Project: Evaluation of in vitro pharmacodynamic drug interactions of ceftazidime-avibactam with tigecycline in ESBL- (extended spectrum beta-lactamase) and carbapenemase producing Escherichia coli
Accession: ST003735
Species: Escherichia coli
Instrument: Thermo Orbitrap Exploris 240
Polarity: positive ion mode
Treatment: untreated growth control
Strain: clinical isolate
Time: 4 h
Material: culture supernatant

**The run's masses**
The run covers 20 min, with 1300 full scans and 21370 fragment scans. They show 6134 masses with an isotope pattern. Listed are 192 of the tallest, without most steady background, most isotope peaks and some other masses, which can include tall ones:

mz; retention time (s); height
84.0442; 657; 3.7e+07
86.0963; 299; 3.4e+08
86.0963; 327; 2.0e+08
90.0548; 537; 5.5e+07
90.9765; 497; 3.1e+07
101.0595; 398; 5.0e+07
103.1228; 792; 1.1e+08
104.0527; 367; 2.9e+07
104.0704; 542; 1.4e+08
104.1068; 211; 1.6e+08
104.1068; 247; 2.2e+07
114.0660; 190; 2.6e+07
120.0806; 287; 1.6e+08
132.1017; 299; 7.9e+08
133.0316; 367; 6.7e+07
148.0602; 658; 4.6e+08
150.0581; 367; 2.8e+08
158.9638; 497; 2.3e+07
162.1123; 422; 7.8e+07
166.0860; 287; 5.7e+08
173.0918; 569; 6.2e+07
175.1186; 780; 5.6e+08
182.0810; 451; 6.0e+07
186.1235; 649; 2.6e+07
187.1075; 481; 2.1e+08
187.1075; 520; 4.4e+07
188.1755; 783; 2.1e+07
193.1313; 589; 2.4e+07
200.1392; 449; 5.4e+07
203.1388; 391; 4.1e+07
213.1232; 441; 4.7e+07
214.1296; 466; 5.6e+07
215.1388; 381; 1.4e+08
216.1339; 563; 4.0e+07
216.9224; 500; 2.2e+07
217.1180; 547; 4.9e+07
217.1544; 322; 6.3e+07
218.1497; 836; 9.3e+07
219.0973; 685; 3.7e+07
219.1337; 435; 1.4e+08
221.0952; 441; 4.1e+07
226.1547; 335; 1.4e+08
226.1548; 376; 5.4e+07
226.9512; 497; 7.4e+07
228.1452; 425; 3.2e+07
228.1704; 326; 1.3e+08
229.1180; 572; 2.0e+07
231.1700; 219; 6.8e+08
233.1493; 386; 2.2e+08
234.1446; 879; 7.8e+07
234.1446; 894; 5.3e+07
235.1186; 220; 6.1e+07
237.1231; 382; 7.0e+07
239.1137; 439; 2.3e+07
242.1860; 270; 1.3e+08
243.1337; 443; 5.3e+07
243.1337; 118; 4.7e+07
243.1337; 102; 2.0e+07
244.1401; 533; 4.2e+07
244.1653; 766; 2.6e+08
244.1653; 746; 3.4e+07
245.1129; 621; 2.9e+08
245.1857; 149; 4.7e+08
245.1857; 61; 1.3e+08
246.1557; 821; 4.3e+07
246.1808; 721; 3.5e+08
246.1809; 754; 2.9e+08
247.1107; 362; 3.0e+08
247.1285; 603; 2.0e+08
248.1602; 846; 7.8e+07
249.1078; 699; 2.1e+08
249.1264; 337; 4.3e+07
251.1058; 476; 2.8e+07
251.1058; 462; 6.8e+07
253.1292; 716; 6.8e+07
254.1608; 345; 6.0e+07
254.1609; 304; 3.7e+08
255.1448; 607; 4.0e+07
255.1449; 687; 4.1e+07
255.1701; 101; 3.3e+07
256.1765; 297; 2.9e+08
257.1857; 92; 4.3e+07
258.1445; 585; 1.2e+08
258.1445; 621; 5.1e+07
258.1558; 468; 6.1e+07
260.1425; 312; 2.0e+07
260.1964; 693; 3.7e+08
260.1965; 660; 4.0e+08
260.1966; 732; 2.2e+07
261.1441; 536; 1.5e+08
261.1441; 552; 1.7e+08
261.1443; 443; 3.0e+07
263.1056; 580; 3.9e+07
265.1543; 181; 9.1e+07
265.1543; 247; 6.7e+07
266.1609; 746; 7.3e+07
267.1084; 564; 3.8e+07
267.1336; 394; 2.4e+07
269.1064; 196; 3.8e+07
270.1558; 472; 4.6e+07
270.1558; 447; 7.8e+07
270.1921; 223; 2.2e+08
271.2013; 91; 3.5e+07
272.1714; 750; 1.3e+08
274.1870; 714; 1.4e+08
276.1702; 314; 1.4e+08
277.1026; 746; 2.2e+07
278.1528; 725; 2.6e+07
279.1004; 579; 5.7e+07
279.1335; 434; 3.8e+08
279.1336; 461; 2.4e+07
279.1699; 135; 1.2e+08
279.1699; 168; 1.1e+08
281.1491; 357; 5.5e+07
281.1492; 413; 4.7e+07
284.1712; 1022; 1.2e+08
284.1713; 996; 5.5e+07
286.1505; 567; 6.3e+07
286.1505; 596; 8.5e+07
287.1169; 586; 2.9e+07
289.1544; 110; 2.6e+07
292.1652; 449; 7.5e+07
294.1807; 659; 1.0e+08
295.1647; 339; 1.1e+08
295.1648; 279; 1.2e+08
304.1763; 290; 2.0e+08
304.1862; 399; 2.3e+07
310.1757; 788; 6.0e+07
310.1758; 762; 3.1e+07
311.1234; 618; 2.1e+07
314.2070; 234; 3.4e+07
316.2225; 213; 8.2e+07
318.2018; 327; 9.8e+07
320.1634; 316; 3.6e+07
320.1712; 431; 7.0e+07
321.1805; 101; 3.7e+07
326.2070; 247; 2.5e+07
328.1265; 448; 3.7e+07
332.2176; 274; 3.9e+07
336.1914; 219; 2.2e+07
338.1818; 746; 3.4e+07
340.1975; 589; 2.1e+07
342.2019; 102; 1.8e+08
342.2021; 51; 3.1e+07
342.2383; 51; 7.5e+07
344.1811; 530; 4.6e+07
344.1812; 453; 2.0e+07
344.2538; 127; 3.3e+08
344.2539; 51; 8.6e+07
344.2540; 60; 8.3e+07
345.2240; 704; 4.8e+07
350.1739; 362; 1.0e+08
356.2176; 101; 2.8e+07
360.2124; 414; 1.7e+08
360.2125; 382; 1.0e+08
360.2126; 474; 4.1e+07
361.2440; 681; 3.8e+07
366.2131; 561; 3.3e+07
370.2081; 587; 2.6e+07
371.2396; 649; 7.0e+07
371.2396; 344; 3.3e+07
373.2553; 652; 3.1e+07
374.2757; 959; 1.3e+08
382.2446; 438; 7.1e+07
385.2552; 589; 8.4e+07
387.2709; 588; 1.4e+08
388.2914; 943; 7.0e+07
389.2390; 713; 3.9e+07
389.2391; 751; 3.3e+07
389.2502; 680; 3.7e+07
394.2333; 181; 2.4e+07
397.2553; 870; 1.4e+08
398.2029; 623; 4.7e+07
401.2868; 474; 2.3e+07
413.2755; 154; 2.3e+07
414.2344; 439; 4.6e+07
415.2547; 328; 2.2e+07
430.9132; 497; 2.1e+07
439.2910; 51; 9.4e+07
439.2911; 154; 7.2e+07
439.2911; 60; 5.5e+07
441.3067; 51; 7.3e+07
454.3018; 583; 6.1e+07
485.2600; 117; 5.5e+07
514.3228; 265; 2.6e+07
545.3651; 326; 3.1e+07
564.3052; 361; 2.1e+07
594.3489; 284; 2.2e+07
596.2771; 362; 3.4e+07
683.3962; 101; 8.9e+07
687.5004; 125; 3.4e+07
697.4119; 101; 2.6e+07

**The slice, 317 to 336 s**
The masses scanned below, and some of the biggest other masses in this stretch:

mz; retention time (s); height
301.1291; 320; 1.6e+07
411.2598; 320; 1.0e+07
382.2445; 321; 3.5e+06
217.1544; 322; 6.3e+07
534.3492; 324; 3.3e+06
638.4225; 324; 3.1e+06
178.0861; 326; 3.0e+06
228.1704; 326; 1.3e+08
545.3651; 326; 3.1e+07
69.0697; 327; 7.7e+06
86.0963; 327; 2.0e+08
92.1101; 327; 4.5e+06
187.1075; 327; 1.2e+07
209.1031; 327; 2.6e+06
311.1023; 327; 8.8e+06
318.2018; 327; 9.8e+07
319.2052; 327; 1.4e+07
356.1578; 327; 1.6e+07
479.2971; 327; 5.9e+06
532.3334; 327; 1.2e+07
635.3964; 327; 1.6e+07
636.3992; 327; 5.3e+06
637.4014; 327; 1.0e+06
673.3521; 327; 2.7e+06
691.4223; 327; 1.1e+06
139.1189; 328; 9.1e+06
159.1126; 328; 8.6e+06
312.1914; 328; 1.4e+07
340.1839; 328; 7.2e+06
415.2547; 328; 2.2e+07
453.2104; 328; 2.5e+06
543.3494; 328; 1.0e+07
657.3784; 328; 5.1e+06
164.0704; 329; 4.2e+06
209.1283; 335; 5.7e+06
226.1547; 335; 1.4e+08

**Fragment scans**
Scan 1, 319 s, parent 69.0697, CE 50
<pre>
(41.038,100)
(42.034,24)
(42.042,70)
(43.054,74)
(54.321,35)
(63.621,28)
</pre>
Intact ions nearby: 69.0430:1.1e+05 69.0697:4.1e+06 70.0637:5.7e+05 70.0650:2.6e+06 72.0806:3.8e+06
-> Best ion formula, uncertain: C5H9+.
Peak assignments:
- m/z 41.038 C3H5+ (loss of C2H4)
- m/z 43.054 C3H7+ (loss of C2H2)

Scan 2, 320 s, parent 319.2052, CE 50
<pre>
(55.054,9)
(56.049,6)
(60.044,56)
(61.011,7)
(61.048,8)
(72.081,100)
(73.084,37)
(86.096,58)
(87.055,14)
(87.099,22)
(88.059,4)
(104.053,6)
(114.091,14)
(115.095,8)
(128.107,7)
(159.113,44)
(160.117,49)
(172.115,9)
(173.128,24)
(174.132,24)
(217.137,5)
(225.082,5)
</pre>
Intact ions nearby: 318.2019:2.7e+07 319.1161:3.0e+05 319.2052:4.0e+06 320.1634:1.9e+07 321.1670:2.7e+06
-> Ion C14H28N3O5+, likely [M+H]+ of C14H27N3O5; structure open. The selected precursor is its M+1 isotope peak.

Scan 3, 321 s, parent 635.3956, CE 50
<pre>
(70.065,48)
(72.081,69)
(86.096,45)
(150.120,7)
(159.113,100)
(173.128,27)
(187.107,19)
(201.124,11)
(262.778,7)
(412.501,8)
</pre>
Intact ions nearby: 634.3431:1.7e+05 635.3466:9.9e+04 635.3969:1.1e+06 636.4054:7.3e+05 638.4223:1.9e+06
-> By mass alone: 173.128 C8H17N2O2+, 159.113 C7H15N2O2+, 86.096 C5H12N+, 72.081 C4H10N+, 70.065 C4H8N+. Commonly read as 86.096 (leucine or isoleucine immonium), 70.065 (proline immonium), though other structures fit. Tentative formulas, best first: C27H59N2O14+ 0.10.

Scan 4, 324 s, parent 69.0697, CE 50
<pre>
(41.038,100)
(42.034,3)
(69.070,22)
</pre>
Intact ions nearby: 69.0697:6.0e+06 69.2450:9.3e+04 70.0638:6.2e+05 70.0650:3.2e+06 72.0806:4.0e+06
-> Best ion formula, uncertain: C5H9+.
Structure candidates for C5H10O [M+H-H2O]+, most likely first:
- 2-methyl-3-buten-2-ol, C=CC(C)(C)O, p=0.11
- PRENOL, CC(C)=CCO, p=0.04
- none of these, p=0.85
Peak assignments:
- m/z 41.038 C3H5+ (loss of C2H4)
- m/z 69.070 precursor

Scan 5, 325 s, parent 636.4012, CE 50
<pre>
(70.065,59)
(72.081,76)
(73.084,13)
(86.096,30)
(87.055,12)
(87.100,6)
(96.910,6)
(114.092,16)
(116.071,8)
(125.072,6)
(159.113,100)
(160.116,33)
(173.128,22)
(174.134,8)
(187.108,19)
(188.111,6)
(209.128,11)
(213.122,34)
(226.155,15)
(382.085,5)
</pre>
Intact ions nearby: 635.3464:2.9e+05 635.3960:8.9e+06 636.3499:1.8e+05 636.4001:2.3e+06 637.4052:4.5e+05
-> By mass alone: 173.128 C8H17N2O2+, 159.113 C7H15N2O2+, 116.071 C5H10NO2+, 114.092 C6H12NO+, 87.055 C3H7N2O+, 86.096 C5H12N+, 72.081 C4H10N+, 70.065 C4H8N+. Commonly read as 86.096 (leucine or isoleucine immonium), 70.065 (proline immonium), though other structures fit.

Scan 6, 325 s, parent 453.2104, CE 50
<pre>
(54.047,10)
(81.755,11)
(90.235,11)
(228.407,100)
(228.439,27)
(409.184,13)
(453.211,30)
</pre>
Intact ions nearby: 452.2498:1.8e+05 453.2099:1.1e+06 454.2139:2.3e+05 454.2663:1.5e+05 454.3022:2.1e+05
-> Composition C19H34KN4O6+; not identified further. This ion alone may not settle the call. Some main peaks are unassigned, so the spectrum may be mixed.

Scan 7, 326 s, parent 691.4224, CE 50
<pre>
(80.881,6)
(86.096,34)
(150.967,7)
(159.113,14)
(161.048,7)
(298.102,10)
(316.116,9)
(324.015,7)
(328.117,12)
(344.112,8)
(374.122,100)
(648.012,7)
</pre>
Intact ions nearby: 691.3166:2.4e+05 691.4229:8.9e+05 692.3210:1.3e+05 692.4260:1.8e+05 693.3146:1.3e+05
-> By mass alone: 159.113 C7H15N2O2+, 86.096 C5H12N+. Commonly read as 86.096 (leucine or isoleucine immonium), though other structures fit.

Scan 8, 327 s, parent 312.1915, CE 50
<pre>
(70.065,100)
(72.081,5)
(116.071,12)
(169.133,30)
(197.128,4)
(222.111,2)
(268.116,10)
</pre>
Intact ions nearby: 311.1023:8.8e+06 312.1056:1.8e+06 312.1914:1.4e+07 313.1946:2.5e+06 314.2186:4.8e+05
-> Tentatively Pro-Val-Pro, CC(C)C(NC(=O)C1CCCN1)C(=O)N1CCCC1C(=O)O or a related isomer (C15H25N3O4, [M+H]+). Class: Carboxylic acids and derivatives.
Peak assignments:
- m/z 70.065 C4H8N+
- m/z 72.081 C4H10N+
- m/z 116.071 C5H10NO2+
- m/z 169.133 C9H17N2O+

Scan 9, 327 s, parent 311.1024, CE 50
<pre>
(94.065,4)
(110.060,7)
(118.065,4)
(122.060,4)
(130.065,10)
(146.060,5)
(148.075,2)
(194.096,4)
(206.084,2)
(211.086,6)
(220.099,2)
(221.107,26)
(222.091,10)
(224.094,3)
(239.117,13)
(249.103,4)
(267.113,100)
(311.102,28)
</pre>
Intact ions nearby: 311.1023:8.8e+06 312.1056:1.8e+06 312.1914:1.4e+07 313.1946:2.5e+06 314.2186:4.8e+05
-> Ion C17H15N2O4+, likely [M+H]+ of C17H14N2O4; structure open.
Peak assignments:
- m/z 110.060 C6H8NO+
- m/z 130.065 C9H8N+
- m/z 146.060 C9H8NO+
- m/z 194.096 C14H12N+
- m/z 211.086 C13H11N2O+
- m/z 221.107 C15H13N2+ (loss of C2H2O4)
- m/z 222.091 C15H12NO+ (loss of C2H3NO3)
- m/z 239.117 C15H15N2O+ (loss of C2O3)
- m/z 249.103 C16H13N2O+ (loss of CH2O3)
- m/z 267.113 C16H15N2O2+ (loss of CO2)
- m/z 311.102 precursor

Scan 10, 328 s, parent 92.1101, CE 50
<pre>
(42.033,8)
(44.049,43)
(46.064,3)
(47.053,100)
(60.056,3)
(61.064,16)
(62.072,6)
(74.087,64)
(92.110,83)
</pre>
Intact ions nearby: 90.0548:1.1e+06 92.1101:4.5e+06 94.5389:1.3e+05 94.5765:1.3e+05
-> Mass differences fit C2H7N to 47.053.

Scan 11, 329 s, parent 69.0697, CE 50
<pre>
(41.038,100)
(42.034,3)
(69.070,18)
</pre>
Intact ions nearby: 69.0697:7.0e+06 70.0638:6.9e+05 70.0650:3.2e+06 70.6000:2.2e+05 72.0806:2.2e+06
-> Composition C5H9+; not identified further.
Structure candidates for C5H10O [M+H-H2O]+, most likely first:
- 2-methyl-3-buten-2-ol, C=CC(C)(C)O, p=0.16
- 1-methylcyclobutan-1-ol, CC1(O)CCC1, p=0.03
- none of these, p=0.81
Peak assignments:
- m/z 41.038 C3H5+ (loss of C2H4)
- m/z 69.070 precursor

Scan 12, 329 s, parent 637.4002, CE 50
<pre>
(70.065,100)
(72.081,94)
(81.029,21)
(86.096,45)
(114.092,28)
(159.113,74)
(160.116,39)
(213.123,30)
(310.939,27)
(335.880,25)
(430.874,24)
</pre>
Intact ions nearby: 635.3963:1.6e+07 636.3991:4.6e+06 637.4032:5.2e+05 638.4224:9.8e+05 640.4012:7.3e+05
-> By mass alone: 159.113 C7H15N2O2+, 86.096 C5H12N+, 72.081 C4H10N+, 70.065 C4H8N+. Commonly read as 86.096 (leucine or isoleucine immonium), 70.065 (proline immonium), though other structures fit.

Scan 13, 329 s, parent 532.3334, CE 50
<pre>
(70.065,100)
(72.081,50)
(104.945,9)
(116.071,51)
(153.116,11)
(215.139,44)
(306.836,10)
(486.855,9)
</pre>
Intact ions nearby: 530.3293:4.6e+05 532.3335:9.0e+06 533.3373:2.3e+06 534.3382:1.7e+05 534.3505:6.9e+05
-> By mass alone: 116.071 C5H10NO2+, 72.081 C4H10N+, 70.065 C4H8N+. Commonly read as 70.065 (proline immonium), though other structures fit.

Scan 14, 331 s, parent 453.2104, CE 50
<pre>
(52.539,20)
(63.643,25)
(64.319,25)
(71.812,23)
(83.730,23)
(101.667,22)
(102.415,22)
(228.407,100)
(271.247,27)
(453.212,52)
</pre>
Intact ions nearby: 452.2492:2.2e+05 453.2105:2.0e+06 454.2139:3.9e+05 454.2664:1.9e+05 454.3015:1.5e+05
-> Composition C19H34KN4O6+; not identified further. This ion alone may not settle the call. Some main peaks are unassigned, so the spectrum may be mixed.

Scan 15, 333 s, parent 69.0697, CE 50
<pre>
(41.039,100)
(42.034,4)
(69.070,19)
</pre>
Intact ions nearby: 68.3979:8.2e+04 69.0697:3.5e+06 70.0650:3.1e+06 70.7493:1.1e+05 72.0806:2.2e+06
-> Composition C5H9+; not identified further.
Peak assignments:
- m/z 41.039 C3H5+ (loss of C2H4)
- m/z 69.070 precursor

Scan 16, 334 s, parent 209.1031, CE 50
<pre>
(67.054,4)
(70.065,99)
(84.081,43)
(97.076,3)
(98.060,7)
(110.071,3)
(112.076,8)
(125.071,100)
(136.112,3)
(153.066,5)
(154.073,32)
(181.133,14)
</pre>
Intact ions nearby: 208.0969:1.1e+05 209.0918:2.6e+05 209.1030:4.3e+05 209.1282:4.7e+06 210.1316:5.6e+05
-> Best ion formula, uncertain: C9H13N4O2+. The spectrum may be mixed.
Peak assignments:
- m/z 67.054 C5H7+
- m/z 70.065 C4H8N+
- m/z 84.081 C5H10N+
- m/z 98.060 C5H8NO+
- m/z 112.076 C6H10NO+ (loss of C3H3N3O)
- m/z 125.071 C6H9N2O+ (loss of C3H4N2O)
- m/z 153.066 C7H9N2O2+ (loss of C2H4N2)
- m/z 154.073 C7H10N2O2+•

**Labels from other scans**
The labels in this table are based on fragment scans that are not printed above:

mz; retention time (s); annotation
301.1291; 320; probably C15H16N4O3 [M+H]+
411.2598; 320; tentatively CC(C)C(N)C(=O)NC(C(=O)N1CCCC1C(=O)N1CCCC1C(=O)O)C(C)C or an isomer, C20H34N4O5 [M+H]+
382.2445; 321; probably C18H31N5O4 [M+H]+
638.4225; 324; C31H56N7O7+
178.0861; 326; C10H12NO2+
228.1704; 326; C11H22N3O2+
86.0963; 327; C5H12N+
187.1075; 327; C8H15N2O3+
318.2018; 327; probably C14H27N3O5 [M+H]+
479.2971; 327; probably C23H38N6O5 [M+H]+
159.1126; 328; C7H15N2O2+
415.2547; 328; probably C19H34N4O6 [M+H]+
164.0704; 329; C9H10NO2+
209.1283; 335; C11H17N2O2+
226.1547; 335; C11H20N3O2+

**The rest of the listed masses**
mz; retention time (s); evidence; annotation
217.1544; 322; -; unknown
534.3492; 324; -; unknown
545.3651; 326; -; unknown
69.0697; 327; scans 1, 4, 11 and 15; tentatively C5H9+
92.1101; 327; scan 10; unknown
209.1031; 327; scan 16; tentatively C9H13N4O2+ (the spectrum may be mixed)
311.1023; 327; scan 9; probably C17H14N2O4 [M+H]+
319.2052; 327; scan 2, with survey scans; probably an isotope peak of 318.2018
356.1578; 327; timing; probably [M+K]+ of the molecule that gives 318.2018 (C14H27N3O5)
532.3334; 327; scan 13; unknown
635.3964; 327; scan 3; unknown
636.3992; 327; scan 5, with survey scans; probably an isotope peak of 635.3964
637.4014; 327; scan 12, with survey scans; probably an isotope peak of 635.3964
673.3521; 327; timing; probably [2M+K]+ of the molecule that gives 318.2018 (C14H27N3O5)
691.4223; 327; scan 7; unknown
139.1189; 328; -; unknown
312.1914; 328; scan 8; tentatively Pro-Val-Pro or an isomer, C15H25N3O4 [M+H]+
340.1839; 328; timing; probably [M+Na]+ of the molecule that gives 318.2018 (C14H27N3O5)
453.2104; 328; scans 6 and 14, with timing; probably [M+K]+ of the molecule that gives 415.2547 (C19H34N4O6)
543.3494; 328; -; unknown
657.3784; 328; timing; probably [2M+Na]+ of the molecule that gives 318.2018 (C14H27N3O5)

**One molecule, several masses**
- At 327 s, 5 masses probably come from one molecule, C14H27N3O5: 318.2018 [M+H]+, 340.1839 [M+Na]+, 356.1578 [M+K]+, 657.3784 [2M+Na]+ and 673.3521 [2M+K]+.
- At 328 s, 2 masses probably come from one molecule, C19H34N4O6: 415.2547 [M+H]+ and 453.2104 [M+K]+.